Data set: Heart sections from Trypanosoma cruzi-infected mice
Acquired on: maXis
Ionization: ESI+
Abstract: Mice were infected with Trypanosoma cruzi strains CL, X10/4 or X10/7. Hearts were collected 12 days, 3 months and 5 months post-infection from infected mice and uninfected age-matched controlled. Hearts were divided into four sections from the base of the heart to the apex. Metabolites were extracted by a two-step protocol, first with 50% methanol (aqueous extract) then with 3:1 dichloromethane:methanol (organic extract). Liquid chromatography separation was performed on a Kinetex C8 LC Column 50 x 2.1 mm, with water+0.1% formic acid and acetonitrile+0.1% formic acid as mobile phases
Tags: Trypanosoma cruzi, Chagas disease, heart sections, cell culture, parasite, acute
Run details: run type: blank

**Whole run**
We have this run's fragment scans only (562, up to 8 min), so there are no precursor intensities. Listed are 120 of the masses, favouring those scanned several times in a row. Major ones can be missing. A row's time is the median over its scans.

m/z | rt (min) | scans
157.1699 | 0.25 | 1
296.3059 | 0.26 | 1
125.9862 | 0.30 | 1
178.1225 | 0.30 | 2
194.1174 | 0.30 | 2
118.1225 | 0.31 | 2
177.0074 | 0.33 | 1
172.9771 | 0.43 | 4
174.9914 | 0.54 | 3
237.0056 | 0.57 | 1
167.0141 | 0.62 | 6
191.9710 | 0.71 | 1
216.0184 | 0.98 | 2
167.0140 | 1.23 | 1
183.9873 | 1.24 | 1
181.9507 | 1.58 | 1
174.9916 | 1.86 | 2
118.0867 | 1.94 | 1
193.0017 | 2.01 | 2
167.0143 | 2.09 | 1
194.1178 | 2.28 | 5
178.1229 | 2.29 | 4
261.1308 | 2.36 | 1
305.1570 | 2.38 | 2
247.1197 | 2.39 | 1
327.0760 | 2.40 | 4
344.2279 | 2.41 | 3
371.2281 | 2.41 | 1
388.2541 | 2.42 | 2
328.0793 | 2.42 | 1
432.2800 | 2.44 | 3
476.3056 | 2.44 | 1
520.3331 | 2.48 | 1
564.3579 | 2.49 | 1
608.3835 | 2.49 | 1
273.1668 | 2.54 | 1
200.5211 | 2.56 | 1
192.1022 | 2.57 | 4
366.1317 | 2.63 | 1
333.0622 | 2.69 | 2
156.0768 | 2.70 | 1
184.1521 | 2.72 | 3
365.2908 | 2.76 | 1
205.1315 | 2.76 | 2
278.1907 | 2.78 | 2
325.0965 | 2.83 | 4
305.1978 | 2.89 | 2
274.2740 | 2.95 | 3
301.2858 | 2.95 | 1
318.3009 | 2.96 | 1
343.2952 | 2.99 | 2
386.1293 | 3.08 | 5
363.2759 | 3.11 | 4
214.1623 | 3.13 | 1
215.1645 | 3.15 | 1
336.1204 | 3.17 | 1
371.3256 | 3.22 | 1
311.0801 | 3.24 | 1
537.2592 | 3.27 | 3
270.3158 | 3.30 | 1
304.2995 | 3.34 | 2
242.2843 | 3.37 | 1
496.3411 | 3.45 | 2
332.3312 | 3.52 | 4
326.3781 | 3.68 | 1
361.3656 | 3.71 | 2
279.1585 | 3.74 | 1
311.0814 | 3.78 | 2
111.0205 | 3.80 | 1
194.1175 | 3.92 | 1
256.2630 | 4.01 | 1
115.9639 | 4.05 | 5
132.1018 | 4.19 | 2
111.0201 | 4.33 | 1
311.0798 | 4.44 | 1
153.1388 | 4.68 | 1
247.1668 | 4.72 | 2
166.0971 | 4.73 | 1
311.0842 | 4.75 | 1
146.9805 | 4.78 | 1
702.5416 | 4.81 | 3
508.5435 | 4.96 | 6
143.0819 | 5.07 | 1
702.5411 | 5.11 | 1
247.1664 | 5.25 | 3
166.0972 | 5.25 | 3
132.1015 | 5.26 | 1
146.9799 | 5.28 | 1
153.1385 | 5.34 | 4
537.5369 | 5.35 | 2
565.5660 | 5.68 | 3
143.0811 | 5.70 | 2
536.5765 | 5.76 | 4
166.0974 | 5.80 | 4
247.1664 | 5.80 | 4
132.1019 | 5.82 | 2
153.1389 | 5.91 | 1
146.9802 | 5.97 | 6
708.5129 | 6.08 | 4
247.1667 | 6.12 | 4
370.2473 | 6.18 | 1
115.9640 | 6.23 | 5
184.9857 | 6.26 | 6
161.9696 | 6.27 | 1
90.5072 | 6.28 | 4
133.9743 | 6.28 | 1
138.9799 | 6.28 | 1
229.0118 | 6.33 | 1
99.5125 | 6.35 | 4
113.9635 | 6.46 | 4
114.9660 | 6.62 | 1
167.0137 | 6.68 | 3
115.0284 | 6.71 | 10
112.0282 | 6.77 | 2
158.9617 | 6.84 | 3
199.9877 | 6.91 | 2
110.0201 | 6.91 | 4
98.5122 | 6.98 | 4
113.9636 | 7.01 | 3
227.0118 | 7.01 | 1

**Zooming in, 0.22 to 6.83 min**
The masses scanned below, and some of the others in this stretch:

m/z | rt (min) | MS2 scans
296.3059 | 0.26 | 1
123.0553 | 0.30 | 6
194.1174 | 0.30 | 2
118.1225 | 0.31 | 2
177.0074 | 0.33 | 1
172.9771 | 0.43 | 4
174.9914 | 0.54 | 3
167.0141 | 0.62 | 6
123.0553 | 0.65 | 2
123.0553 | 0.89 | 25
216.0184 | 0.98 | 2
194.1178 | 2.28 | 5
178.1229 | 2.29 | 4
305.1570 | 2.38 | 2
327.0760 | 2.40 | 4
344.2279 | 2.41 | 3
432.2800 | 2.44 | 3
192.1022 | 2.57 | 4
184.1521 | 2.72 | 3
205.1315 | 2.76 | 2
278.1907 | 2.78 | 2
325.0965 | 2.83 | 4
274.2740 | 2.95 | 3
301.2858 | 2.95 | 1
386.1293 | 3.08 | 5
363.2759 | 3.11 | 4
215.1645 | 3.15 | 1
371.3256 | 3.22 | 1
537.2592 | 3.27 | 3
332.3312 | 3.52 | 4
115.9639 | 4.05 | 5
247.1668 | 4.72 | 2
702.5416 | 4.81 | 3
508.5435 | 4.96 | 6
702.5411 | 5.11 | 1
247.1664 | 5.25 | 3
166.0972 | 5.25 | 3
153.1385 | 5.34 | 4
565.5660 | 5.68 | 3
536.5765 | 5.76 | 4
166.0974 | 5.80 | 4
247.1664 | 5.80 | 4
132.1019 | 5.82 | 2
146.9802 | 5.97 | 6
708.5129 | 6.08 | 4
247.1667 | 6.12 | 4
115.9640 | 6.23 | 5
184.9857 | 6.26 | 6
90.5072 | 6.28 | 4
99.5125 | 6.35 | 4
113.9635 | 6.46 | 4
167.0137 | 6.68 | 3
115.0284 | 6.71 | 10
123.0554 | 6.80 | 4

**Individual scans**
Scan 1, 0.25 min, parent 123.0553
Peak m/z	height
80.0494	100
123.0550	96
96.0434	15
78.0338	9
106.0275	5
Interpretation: C6H6N2O, seen as [M+H]+; assigned to Nicotinamide, NC(=O)c1cccnc1. Likely class: Pyridines and derivatives.
Annotated peaks:
  m/z 78.0338 C5H4N+
  m/z 80.0494 C5H6N+
  m/z 96.0434 C5H6NO+
  m/z 106.0275 C6H4NO+
  m/z 123.0550 C6H7N2O+ precursor
Ranked candidates for C6H6N2O [M+H]+:
  Nicotinamide, NC(=O)c1cccnc1: 0.90
  something else: 0.10

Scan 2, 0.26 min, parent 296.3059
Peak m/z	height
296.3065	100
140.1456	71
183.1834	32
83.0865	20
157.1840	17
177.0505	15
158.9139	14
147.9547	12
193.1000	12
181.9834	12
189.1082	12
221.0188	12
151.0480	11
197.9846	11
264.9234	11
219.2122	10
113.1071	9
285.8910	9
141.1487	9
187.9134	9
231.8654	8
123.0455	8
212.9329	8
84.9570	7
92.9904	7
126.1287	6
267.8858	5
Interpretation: Low-mass fragments fit 126.1287 C8H16N+, 113.1071 C6H13N2+, 83.0865 C6H11+. No confident formula. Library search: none.

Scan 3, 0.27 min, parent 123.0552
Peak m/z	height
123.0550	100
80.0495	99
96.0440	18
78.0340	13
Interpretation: C6H6N2O, seen as [M+H]+; assigned to Nicotinamide, NC(=O)c1cccnc1. Likely class: Pyridines and derivatives.
Annotated peaks:
  m/z 78.0340 C5H4N+
  m/z 80.0495 C5H6N+
  m/z 96.0440 C5H6NO+
  m/z 123.0550 C6H7N2O+ precursor
Ranked candidates for C6H6N2O [M+H]+:
  Nicotinamide, NC(=O)c1cccnc1: 0.91
  something else: 0.09

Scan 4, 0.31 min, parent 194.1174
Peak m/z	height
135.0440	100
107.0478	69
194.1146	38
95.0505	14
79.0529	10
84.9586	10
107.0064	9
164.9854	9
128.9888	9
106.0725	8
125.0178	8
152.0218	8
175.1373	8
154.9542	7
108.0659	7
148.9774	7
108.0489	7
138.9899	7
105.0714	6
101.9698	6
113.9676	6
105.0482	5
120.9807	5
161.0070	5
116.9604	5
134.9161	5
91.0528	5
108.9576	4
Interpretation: Ion formula C11H16NO2+; adduct and structure open.
Annotated peaks:
  m/z 79.0529 C6H7+
  m/z 91.0528 C7H7+
  m/z 95.0505 C6H7O+
  m/z 105.0714 C8H9+
  m/z 107.0478 C7H7O+
  m/z 135.0440 C8H7O2+

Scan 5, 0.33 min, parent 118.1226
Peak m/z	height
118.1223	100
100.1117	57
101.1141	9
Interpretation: C6H16NO+; most likely C6H15NO as [M+H]+. No structure assigned.
Annotated peaks:
  m/z 100.1117 C6H14N+
  m/z 118.1223 C6H16NO+ precursor
Ranked candidates for C6H15NO [M+H]+:
  N,N-Diethylethanolamine, CCN(CC)CCO: 0.38
  something else: 0.62

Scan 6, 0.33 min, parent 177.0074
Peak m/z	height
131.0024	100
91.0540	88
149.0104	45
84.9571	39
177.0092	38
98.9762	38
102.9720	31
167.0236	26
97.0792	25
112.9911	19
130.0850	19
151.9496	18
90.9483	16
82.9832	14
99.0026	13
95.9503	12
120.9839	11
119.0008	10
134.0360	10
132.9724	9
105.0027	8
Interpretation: Losses from the precursor: CH2O2 to 131.0024, CH2O2 + H2O to 112.9911. No confident formula. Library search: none.

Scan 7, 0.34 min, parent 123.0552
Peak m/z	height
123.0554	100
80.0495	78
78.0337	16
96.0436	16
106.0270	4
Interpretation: C6H6N2O, seen as [M+H]+; assigned to Nicotinamide, NC(=O)c1cccnc1. Likely class: Pyridines and derivatives.
Annotated peaks:
  m/z 78.0337 C5H4N+
  m/z 80.0495 C5H6N+
  m/z 96.0436 C5H6NO+
  m/z 123.0554 C6H7N2O+ precursor
Ranked candidates for C6H6N2O [M+H]+:
  Nicotinamide, NC(=O)c1cccnc1: 0.91
  something else: 0.09

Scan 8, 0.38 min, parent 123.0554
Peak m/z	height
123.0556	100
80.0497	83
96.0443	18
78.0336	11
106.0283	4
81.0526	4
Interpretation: C6H6N2O, seen as [M+H]+; assigned to Nicotinamide, NC(=O)c1cccnc1. Likely class: Pyridines and derivatives.
Annotated peaks:
  m/z 78.0336 C5H4N+
  m/z 80.0497 C5H6N+
  m/z 96.0443 C5H6NO+
  m/z 106.0283 C6H4NO+
  m/z 123.0556 C6H7N2O+ precursor
Ranked candidates for C6H6N2O [M+H]+:
  Nicotinamide, NC(=O)c1cccnc1: 0.91
  something else: 0.09

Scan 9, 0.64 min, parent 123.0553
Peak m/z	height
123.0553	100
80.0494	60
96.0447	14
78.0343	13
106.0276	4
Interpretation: C6H6N2O, seen as [M+H]+; assigned to Nicotinamide, NC(=O)c1cccnc1. Likely class: Pyridines and derivatives.
Annotated peaks:
  m/z 78.0343 C5H4N+
  m/z 80.0494 C5H6N+
  m/z 96.0447 C5H6NO+
  m/z 106.0276 C6H4NO+
  m/z 123.0553 C6H7N2O+ precursor
Ranked candidates for C6H6N2O [M+H]+:
  Nicotinamide, NC(=O)c1cccnc1: 0.90
  something else: 0.10

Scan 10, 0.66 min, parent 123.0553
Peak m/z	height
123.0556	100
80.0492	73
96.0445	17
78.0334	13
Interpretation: C6H6N2O, seen as [M+H]+; assigned to Nicotinamide, NC(=O)c1cccnc1. Likely class: Pyridines and derivatives.
Annotated peaks:
  m/z 78.0334 C5H4N+
  m/z 80.0492 C5H6N+
  m/z 96.0445 C5H6NO+
  m/z 123.0556 C6H7N2O+ precursor
Ranked candidates for C6H6N2O [M+H]+:
  Nicotinamide, NC(=O)c1cccnc1: 0.91
  something else: 0.09

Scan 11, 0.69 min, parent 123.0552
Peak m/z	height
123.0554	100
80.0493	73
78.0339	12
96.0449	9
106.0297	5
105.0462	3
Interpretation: C6H6N2O, seen as [M+H]+; assigned to Nicotinamide, NC(=O)c1cccnc1.
Annotated peaks:
  m/z 78.0339 C5H4N+
  m/z 80.0493 C5H6N+
  m/z 96.0449 C5H6NO+
  m/z 105.0462 C6H5N2+
  m/z 106.0297 C6H4NO+
  m/z 123.0554 C6H7N2O+ precursor
Ranked candidates for C6H6N2O [M+H]+:
  Nicotinamide, NC(=O)c1cccnc1: 0.91
  something else: 0.09

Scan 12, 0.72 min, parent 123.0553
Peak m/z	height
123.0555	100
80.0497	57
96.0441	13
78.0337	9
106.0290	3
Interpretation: C6H6N2O, seen as [M+H]+; assigned to Nicotinamide, NC(=O)c1cccnc1. Likely class: Pyridines and derivatives.
Annotated peaks:
  m/z 78.0337 C5H4N+
  m/z 80.0497 C5H6N+
  m/z 96.0441 C5H6NO+
  m/z 106.0290 C6H4NO+
  m/z 123.0555 C6H7N2O+ precursor
Ranked candidates for C6H6N2O [M+H]+:
  Nicotinamide, NC(=O)c1cccnc1: 0.91
  something else: 0.09

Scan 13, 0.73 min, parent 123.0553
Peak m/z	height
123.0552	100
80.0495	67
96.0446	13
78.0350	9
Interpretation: C6H6N2O, seen as [M+H]+; assigned to Nicotinamide, NC(=O)c1cccnc1. Likely class: Pyridines and derivatives.
Annotated peaks:
  m/z 78.0350 C5H4N+
  m/z 80.0495 C5H6N+
  m/z 96.0446 C5H6NO+
  m/z 123.0552 C6H7N2O+ precursor
Ranked candidates for C6H6N2O [M+H]+:
  Nicotinamide, NC(=O)c1cccnc1: 0.91
  something else: 0.09

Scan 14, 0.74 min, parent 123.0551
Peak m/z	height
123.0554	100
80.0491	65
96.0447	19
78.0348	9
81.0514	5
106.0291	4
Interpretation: C6H6N2O, seen as [M+H]+; assigned to Nicotinamide, NC(=O)c1cccnc1. Likely class: Pyridines and derivatives.
Annotated peaks:
  m/z 78.0348 C5H4N+
  m/z 80.0491 C5H6N+
  m/z 96.0447 C5H6NO+
  m/z 106.0291 C6H4NO+
  m/z 123.0554 C6H7N2O+ precursor
Ranked candidates for C6H6N2O [M+H]+:
  Nicotinamide, NC(=O)c1cccnc1: 0.91
  something else: 0.09

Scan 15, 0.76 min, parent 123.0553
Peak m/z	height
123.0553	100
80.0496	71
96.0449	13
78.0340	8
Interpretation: C6H6N2O, seen as [M+H]+; assigned to Nicotinamide, NC(=O)c1cccnc1. Likely class: Pyridines and derivatives.
Annotated peaks:
  m/z 78.0340 C5H4N+
  m/z 80.0496 C5H6N+
  m/z 96.0449 C5H6NO+
  m/z 123.0553 C6H7N2O+ precursor
Ranked candidates for C6H6N2O [M+H]+:
  Nicotinamide, NC(=O)c1cccnc1: 0.90
  something else: 0.10

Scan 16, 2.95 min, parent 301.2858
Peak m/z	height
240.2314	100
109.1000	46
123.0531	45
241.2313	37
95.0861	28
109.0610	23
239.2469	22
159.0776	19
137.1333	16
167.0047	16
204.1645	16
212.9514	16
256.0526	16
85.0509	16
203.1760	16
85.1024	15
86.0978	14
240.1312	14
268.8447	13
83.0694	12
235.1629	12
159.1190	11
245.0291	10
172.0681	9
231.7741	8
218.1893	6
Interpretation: C17H37N2O2+; most likely C17H36N2O2 as [M+H]+. No structure assigned.
Annotated peaks:
  m/z 85.1024 C6H13+
  m/z 86.0978 C5H12N+
  m/z 95.0861 C7H11+
  m/z 109.1000 C8H13+
  m/z 137.1333 C10H17+
  m/z 203.1760 C10H23N2O2+
  m/z 239.2469 C15H31N2+
  m/z 240.2314 C15H30NO+
Ranked candidates:
  lauramidopropyl dimethylamine oxide, CCCCCCCCCCCC(=O)NCCC[N+](C)(C)[O-] as [M+H]+: 0.38
  3-(dodecanoylamino)propyl-hydroxy-dimethylazanium, CCCCCCCCCCCC(=O)NCCC[N+](C)(C)O as [M]+: 0.05
  N-[3-(1-hydroxyethylamino)propyl]dodecanamide, CCCCCCCCCCCC(=O)NCCCNC(C)O as [M+H]+: 0.04
  something else: 0.53

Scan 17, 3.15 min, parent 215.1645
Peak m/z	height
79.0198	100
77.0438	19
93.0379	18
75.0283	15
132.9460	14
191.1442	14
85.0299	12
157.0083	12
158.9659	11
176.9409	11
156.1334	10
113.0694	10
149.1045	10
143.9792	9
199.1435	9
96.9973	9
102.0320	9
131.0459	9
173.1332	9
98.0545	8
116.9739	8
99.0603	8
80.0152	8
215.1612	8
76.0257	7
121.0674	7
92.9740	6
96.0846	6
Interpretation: Low-mass fragments fit 85.0299 C4H5O2+. No confident formula. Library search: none.

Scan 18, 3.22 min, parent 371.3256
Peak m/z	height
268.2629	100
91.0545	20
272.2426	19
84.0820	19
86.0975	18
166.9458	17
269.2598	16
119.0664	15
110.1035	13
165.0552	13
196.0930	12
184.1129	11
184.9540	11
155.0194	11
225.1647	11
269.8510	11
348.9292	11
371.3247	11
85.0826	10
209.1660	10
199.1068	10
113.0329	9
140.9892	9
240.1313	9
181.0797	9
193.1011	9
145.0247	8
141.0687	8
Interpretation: Low-mass fragments fit 91.0545 C7H7+, 86.0975 C5H12N+, 84.0820 C5H10N+. Ranked ion formulas (unconfirmed): C21H43N2O3+ 0.28. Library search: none.

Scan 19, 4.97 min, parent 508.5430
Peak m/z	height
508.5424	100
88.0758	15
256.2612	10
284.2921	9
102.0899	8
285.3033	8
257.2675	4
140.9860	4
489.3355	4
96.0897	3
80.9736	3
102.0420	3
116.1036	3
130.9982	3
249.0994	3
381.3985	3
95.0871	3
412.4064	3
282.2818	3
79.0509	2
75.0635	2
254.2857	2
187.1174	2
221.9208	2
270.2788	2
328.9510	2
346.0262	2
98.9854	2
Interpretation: Best ion formula, uncertain: C34H70NO+. This scan alone may not settle the call.

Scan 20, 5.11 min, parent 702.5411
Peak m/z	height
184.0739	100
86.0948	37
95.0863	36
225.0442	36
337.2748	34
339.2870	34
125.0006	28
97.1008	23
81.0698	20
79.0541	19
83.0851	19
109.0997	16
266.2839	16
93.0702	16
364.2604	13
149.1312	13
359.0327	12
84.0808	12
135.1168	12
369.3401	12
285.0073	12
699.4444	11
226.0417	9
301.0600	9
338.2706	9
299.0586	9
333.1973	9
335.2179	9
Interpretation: Best ion formula, uncertain: C39H77NO7P+. Likely class: Glycerophospholipids.
Annotated peaks:
  m/z 79.0541 C6H7+
  m/z 81.0698 C6H9+
  m/z 83.0851 C6H11+
  m/z 84.0808 C5H10N+
  m/z 93.0702 C7H9+
  m/z 95.0863 C7H11+
  m/z 97.1008 C7H13+
  m/z 109.0997 C8H13+
  m/z 125.0006 C2H6O4P+
  m/z 135.1168 C10H15+
  m/z 149.1312 C11H17+
  m/z 184.0739 C5H15NO4P+
  m/z 266.2839 C18H36N+
  m/z 337.2748 C21H37O3+
  m/z 338.2706 C20H36NO3+
  m/z 339.2870 C21H39O3+

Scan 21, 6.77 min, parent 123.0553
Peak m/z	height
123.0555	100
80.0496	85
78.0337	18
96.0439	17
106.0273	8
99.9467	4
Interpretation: C6H6N2O, seen as [M+H]+; assigned to Nicotinamide, NC(=O)c1cccnc1. Likely class: Pyridines and derivatives.
Annotated peaks:
  m/z 78.0337 C5H4N+
  m/z 80.0496 C5H6N+
  m/z 96.0439 C5H6NO+
  m/z 106.0273 C6H4NO+
  m/z 123.0555 C6H7N2O+ precursor
Ranked candidates for C6H6N2O [M+H]+:
  Nicotinamide, NC(=O)c1cccnc1: 0.90
  something else: 0.10

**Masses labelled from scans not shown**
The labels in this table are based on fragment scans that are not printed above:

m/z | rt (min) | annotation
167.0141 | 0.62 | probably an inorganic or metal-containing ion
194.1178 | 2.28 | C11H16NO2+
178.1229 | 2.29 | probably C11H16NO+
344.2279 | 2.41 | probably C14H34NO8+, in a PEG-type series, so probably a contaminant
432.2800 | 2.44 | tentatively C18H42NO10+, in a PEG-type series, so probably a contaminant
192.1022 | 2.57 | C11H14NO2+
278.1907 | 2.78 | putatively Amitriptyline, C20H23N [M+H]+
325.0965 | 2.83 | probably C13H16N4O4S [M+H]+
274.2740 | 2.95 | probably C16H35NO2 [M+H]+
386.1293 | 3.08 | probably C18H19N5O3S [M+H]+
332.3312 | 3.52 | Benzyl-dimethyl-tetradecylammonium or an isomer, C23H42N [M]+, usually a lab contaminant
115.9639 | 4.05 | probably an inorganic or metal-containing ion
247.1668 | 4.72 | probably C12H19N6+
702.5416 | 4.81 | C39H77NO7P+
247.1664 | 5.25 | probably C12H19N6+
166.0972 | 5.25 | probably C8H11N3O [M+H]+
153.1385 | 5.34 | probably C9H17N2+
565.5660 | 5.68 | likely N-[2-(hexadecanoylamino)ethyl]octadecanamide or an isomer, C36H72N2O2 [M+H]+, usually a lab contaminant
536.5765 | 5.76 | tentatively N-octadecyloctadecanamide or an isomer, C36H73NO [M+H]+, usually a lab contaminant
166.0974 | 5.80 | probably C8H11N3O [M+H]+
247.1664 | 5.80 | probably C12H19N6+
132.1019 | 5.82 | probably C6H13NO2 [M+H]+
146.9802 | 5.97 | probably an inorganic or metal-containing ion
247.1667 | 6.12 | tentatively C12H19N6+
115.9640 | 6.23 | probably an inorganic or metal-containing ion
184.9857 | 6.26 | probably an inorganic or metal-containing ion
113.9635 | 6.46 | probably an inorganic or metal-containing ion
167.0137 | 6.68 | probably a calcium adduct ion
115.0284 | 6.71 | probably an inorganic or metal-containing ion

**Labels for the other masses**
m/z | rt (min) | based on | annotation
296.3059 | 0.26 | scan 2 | unassigned
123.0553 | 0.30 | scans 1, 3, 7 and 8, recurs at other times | Nicotinamide, C6H6N2O [M+H]+ (perhaps background, or a peak's tail)
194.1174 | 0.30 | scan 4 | C11H16NO2+
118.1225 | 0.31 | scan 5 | probably C6H15NO [M+H]+
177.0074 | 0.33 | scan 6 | unassigned
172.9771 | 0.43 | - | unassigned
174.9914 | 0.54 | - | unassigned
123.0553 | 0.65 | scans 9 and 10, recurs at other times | Nicotinamide, C6H6N2O [M+H]+ (perhaps background, or a peak's tail)
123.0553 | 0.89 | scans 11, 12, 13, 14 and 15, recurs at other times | Nicotinamide, C6H6N2O [M+H]+ (perhaps background, or a peak's tail)
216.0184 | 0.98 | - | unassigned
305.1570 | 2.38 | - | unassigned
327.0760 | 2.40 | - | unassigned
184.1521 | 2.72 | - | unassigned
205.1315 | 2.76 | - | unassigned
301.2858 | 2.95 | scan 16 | probably C17H36N2O2 [M+H]+
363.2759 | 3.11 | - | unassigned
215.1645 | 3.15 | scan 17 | unassigned
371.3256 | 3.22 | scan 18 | unassigned
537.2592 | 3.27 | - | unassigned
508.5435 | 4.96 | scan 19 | tentatively C34H70NO+
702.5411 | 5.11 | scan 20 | tentatively C39H77NO7P+
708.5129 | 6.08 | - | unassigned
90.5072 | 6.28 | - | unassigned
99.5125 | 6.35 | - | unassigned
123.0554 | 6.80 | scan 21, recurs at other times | Nicotinamide, C6H6N2O [M+H]+ (perhaps background, or a peak's tail)